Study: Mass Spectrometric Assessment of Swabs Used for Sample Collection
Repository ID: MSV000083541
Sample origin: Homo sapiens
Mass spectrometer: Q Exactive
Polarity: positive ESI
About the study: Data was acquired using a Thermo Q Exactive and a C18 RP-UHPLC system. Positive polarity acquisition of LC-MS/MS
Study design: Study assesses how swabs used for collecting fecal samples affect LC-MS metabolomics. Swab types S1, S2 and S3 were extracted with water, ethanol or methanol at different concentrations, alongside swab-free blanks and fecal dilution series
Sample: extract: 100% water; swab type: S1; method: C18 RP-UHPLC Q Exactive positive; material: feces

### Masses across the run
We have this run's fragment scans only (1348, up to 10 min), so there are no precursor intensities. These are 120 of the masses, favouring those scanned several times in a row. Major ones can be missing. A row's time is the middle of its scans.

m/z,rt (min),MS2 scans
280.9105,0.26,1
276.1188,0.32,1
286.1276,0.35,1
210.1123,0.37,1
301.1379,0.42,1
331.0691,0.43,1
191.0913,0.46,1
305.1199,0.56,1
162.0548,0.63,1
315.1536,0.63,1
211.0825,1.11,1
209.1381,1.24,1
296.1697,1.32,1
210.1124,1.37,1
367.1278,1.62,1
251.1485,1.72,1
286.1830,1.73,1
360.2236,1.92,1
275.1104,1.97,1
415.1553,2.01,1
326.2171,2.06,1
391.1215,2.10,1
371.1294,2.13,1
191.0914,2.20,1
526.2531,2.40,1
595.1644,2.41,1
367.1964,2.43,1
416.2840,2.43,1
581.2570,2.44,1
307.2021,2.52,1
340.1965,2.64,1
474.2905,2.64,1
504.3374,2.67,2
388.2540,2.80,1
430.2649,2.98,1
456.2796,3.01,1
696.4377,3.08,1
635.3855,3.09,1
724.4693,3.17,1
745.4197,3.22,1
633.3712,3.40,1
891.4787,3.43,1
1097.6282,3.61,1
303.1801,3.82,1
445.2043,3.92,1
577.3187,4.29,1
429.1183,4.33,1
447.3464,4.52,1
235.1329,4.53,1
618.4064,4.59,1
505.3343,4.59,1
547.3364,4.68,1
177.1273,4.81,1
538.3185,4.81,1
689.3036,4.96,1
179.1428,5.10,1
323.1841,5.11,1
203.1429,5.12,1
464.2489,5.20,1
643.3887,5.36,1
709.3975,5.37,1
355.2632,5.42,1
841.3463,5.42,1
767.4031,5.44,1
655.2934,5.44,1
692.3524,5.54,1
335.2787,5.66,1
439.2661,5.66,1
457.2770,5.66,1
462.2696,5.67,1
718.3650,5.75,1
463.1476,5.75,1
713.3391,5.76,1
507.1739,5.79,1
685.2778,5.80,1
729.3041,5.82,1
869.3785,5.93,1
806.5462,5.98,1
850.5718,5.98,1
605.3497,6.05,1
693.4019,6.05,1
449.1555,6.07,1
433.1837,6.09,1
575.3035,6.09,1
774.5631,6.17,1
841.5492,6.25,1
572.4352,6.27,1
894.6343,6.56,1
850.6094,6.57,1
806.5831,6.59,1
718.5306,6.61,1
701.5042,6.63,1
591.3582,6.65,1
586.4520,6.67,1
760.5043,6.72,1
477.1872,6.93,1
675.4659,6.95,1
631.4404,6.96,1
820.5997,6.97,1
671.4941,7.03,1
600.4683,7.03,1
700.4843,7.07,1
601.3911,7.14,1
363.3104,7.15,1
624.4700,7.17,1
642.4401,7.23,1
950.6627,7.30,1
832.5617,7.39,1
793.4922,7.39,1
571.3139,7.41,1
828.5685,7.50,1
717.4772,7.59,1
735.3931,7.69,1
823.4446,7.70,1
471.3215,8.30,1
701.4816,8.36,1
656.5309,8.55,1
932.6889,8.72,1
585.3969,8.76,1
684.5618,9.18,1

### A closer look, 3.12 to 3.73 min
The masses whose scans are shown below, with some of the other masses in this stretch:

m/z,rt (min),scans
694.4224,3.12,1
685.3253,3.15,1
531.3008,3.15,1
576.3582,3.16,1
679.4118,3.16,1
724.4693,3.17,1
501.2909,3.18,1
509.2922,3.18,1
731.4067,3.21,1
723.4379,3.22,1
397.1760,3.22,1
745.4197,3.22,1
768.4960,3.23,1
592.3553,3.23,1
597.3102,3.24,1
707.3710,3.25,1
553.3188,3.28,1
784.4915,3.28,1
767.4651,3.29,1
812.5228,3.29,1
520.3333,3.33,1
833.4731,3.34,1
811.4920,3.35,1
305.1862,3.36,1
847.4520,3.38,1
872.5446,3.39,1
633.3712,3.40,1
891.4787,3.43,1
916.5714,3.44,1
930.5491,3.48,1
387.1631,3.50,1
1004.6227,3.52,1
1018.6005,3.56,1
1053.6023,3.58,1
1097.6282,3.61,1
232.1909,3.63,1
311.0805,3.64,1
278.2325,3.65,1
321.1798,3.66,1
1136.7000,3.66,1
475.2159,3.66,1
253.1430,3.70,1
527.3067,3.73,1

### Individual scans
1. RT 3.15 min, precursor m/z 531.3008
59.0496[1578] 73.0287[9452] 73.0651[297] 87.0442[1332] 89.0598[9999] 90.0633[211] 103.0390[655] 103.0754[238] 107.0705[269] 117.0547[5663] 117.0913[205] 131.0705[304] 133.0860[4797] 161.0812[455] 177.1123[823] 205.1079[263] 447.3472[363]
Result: Assigned product ions: 117.0547 C5H9O3+, 89.0598 C4H9O2+, 73.0287 C3H5O2+, 59.0496 C3H7O+. C23H47O13+; most likely C23H46O13 as [M+H]+. No structure assigned.
Ranked candidates for C23H46O13 [M+H]+: COC(=O)COCCOCCOCCOCCOCCOCCOCCOCCOCCOCCO 30%; O=C(O)CCOCCOCCOCCOCCOCCOCCOCCOCCOCCOCCO 27%; none of these 43%

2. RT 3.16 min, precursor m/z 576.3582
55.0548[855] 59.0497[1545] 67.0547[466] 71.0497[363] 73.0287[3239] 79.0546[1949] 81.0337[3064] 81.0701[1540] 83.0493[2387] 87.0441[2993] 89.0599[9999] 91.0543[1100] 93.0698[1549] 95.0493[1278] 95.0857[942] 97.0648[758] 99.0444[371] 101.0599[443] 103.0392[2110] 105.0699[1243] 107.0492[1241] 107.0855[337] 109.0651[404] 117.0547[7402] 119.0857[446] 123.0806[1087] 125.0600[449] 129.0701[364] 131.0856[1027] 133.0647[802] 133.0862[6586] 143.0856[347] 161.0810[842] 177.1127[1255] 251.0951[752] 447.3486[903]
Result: Peaks explained: 117.0547 C5H9O3+, 89.0599 C4H9O2+, 81.0337 C5H5O+, 73.0287 C3H5O2+. C25H54NO13+; most likely C25H50O13 as [M+NH4]+. No structure assigned.
Ranked candidates for C25H50O13 [M+NH4]+: CCOC(=O)CCOCCOCCOCCOCCOCCOCCOCCOCCOCCOCCO 34%; CCOCCOCCOCCOCCOCCOCCOCCOCCOCCOCCOCC(=O)OC 6%; none of these 60%

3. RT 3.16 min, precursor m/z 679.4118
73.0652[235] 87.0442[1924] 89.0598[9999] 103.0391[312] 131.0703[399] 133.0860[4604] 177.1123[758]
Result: Assigned product ions: 89.0598 C4H9O2+, 87.0442 C4H7O2+. Composition C30H63O16+; not identified further.

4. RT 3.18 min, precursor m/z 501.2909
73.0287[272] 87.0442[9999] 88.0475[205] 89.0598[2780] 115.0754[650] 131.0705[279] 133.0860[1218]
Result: Fragment formulas: 115.0754 C6H11O2+, 89.0598 C4H9O2+, 87.0442 C4H7O2+. Composition C22H45O12+; not identified further.

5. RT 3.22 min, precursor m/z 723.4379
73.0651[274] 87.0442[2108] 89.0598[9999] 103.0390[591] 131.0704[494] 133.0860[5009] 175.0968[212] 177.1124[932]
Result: Fragment formulas: 131.0704 C6H11O3+, 103.0390 C4H7O3+, 89.0598 C4H9O2+, 87.0442 C4H7O2+. [M+H]+ of C32H66O17: HO-PEG16-OH, OCCOCCOCCOCCOCCOCCOCCOCCOCCOCCOCCOCCOCCOCCOCCOCCO, or an isomer much like it.
Ranked candidates for C32H66O17 [M+H]+: HO-PEG16-OH, OCCOCCOCCOCCOCCOCCOCCOCCOCCOCCOCCOCCOCCOCCOCCOCCO 47%; none of these 53%

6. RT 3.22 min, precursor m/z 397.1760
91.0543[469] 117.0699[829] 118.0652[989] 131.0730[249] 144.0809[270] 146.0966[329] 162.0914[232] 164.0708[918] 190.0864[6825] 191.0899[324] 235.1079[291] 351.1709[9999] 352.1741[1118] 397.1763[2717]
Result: Fragment formulas: 351.1709 C21H23N2O3+, 190.0864 C11H12NO2+. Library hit: Benazeprilat; C22H24N2O5; [M+H]+; O=C(O)CN1C(=O)C(NC(CCc2ccccc2)C(=O)O)CCc2ccccc21.

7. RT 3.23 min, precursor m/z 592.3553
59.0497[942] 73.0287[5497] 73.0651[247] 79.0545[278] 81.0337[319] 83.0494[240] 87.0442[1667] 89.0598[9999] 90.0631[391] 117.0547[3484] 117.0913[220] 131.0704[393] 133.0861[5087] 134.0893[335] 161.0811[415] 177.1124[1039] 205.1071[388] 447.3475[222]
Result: Assigned ions: 117.0547 C5H9O3+, 89.0598 C4H9O2+, 73.0287 C3H5O2+. C25H54NO14+; most likely C25H50O14 as [M+NH4]+. No structure assigned.
Ranked candidates for C25H50O14 [M+NH4]+: O=COCCOCCOCCOCCOCCOCCOCCOCCOCCOCCOCCOCCO (in silico) 19%; COC(=O)COCCOCCOCCOCCOCCOCCOCCOCCOCCOCCOCCO 5%; O=C(O)CCOCCOCCOCCOCCOCCOCCOCCOCCOCCOCCOCCO 4%; none of these 72%

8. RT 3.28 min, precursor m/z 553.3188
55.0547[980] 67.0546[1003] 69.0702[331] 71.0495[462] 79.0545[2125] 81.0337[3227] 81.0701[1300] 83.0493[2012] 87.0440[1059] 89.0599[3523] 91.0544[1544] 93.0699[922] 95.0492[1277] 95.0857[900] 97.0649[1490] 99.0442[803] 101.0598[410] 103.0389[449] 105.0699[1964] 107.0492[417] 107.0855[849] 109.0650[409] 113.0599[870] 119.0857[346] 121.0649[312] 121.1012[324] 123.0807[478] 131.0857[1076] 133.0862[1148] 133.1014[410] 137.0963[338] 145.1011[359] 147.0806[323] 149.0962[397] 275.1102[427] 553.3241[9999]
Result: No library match. Candidate ion formulas, none certain: C30H49O7S+, score 0.76. The first would be C30H48O7S as [M+H]+. If C30H49O7S+: fragment formulas: 83.0493 C5H7O+, 81.0337 C5H5O+, 79.0545 C6H7+.

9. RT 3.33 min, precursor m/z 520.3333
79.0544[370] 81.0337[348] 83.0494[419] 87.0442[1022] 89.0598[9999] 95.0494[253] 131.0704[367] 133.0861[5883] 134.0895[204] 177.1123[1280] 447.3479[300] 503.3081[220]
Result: Fragments: 503.3081 C22H47O12+, 131.0704 C6H11O3+, 89.0598 C4H9O2+, 87.0442 C4H7O2+. Putatively undecaethylene glycol (C22H46O12, [M+NH4]+): O(CCOCCOCCO)CCOCCOCCOCCOCCOCCOCCOCCO

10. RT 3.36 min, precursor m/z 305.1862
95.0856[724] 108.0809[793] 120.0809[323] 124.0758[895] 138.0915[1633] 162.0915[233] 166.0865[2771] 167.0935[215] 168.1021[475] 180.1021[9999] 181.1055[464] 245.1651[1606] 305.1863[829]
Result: Peaks explained: 245.1651 C15H21N2O+, 180.1021 C10H14NO2+, 166.0865 C9H12NO2+, 138.0915 C8H12NO+. Composition C17H25N2O3+; not identified further.

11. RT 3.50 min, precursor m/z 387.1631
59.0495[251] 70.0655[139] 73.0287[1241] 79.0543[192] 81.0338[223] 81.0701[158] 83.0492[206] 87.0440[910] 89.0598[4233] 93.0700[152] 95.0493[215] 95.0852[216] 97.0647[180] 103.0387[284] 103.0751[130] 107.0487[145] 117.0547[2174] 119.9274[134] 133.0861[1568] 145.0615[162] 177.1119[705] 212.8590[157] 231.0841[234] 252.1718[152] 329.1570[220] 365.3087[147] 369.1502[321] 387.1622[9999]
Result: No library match. Candidate ion formulas, none certain: C16H28NaO9+, score 0.37. Fragments with one fitting formula: 117.0547 C5H9O3+, 103.0387 C4H7O3+, 89.0598 C4H9O2+, 87.0440 C4H7O2+, 73.0287 C3H5O2+.

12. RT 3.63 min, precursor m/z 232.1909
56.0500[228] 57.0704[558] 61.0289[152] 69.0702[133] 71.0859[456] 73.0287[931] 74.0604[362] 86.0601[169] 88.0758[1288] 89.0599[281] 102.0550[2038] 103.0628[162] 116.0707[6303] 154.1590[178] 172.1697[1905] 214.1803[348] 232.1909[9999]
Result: Fragments: 172.1697 C10H22NO+, 116.0707 C5H10NO2+, 102.0550 C4H8NO2+. Composition C12H26NO3+; not identified further.

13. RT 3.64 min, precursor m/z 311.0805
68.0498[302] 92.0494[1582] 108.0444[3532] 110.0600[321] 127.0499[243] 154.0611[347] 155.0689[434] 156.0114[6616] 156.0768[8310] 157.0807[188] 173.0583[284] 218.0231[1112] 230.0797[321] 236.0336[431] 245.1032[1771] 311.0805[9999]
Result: Fragment formulas: 156.0768 C6H10N3O2+, 156.0114 C6H6NO2S+, 108.0444 C6H6NO+. Neutral formula C12H14N4O4S ([M+H]+); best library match Sulfadimethoxine, SMILES COc1cc(NS(=O)(=O)c2ccc(N)cc2)nc(OC)n1. Ambiguous: Sulfadoxine (COc1ncnc(NS(=O)(=O)c2ccc(N)cc2)c1OC) fits too.

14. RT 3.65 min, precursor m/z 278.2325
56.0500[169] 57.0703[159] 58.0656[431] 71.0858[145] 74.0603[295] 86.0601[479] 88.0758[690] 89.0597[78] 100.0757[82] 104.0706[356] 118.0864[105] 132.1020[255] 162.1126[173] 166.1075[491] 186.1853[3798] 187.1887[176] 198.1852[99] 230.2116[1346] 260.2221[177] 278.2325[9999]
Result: Peaks explained: 230.2116 C13H28NO2+, 186.1853 C11H24NO+, 166.1075 C6H16NO4+, 88.0758 C4H10NO+, 86.0601 C4H8NO+, 58.0656 C3H8N+. Composition C14H32NO4+; not identified further.

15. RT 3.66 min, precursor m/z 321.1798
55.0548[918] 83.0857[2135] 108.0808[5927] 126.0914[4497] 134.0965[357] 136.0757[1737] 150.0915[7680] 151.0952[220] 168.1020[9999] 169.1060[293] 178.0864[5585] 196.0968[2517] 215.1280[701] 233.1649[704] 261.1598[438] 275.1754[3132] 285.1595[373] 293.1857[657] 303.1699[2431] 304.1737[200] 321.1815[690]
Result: Fragments: 168.1020 C9H14NO2+, 150.0915 C9H12NO+, 108.0808 C7H10N+. C17H25N2O4+; most likely C17H24N2O4 as [M+H]+. No structure assigned.

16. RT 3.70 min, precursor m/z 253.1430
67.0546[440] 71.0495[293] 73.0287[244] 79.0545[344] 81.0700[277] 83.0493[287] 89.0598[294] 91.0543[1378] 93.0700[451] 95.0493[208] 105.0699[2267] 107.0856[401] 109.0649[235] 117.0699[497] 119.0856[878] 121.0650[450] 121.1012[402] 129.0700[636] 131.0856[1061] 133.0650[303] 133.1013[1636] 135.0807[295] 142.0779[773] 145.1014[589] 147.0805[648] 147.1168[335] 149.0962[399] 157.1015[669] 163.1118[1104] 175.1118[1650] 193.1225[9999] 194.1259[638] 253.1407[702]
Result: Assigned ions: 193.1225 C12H17O2+, 105.0699 C8H9+. C14H21O4+; most likely C14H20O4 as [M+H]+. No structure assigned.
Ranked candidates for C14H20O4 [M+H]+: CC(=O)OCCC12CCCCC13C=COC(C2)O3 31%; CC(=O)OC1C=C2CCC3(CC2CC1)OCCO3 5%; (1-acetyl-7-oxo-3-bicyclo[3.3.1]nonanyl)methyl acetate, CC(=O)OCC1CC2CC(=O)CC(C(C)=O)(C1)C2 3%; none of these 61%

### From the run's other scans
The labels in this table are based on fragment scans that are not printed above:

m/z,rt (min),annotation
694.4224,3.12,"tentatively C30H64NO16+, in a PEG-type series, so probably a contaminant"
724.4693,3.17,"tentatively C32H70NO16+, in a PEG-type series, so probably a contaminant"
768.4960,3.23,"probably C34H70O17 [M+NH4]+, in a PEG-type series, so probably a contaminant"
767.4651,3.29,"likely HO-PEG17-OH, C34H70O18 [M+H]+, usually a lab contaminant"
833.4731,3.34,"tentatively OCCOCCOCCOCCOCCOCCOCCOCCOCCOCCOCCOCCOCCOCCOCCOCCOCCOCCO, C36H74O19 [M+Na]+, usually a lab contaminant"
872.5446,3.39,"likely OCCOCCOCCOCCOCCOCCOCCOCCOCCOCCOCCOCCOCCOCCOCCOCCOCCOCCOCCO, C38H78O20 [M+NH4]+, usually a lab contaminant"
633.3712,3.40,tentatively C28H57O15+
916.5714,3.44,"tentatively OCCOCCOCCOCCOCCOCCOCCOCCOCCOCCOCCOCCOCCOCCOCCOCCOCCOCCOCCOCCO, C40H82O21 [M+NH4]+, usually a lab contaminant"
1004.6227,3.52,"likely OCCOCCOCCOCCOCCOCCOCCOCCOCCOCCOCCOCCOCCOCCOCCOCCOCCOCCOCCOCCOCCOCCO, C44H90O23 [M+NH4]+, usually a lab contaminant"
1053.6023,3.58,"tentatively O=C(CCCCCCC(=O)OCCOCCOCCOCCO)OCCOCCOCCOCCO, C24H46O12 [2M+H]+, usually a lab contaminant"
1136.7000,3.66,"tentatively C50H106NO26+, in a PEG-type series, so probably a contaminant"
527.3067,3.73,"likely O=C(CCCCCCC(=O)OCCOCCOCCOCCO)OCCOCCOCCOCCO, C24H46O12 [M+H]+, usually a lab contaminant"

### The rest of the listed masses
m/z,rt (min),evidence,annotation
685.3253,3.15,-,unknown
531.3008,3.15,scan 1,"probably C23H46O13 [M+H]+, in a PEG-type series, so probably a contaminant"
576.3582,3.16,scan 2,"probably C25H50O13 [M+NH4]+, in a PEG-type series, so probably a contaminant"
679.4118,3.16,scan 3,"C30H63O16+, in a PEG-type series, so probably a contaminant"
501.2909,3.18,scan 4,C22H45O12+
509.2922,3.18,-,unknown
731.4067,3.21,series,"probably an ethoxylated polymer, in a series with steps of C2H4O"
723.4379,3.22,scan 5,"HO-PEG16-OH or an isomer, C32H66O17 [M+H]+, usually a lab contaminant"
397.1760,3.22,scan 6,"putatively Benazeprilat, C22H24N2O5 [M+H]+"
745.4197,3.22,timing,"probably [M+Na]+ of the molecule that gives 723.4379 (HO-PEG16-OH or an isomer), usually a lab contaminant"
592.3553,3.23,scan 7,probably C25H50O14 [M+NH4]+
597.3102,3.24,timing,probably [M+Na]+ of the molecule that gives 592.3553 (C25H50O14)
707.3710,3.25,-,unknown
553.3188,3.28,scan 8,unknown
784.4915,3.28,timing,"probably [M+NH4]+ of the molecule that gives 767.4651 (likely HO-PEG17-OH), usually a lab contaminant"
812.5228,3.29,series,"probably an ethoxylated polymer, in a series with steps of C2H4O"
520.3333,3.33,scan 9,"putatively undecaethylene glycol, C22H46O12 [M+NH4]+, usually a lab contaminant"
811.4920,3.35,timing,"probably [M+H]+ of the molecule that gives 833.4731 (C36H74O19), usually a lab contaminant"
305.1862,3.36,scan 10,C17H25N2O3+
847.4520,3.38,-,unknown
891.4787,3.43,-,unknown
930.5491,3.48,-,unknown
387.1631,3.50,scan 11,unknown
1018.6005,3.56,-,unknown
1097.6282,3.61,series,"probably an ethoxylated polymer, in a series with steps of C2H4O"
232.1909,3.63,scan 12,C12H26NO3+
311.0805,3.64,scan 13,"putatively Sulfadimethoxine or an isomer, C12H14N4O4S [M+H]+, often an added standard"
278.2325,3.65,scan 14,C14H32NO4+
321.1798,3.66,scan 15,probably C17H24N2O4 [M+H]+
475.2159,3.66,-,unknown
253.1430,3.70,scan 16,probably C14H20O4 [M+H]+

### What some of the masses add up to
- At 3.22 min, 2 masses probably come from one molecule, HO-PEG16-OH or an isomer (C32H66O17), usually a lab contaminant: 723.4379 [M+H]+ and 745.4197 [M+Na]+.
- At 3.23 min, 2 masses probably come from one molecule, C25H50O14: 592.3553 [M+NH4]+ and 597.3102 [M+Na]+.
- At 3.29 min, 2 masses probably come from one molecule, likely HO-PEG17-OH (C34H70O18), usually a lab contaminant: 767.4651 [M+H]+ and 784.4915 [M+NH4]+.
- At 3.34 min, 2 masses probably come from one molecule, tentatively OCCOCCOCCOCCOCCOCCOCCOCCOCCOCCOCCOCCOCCOCCOCCOCCOCCOCCO (C36H74O19), usually a lab contaminant: 833.4731 [M+Na]+ and 811.4920 [M+H]+.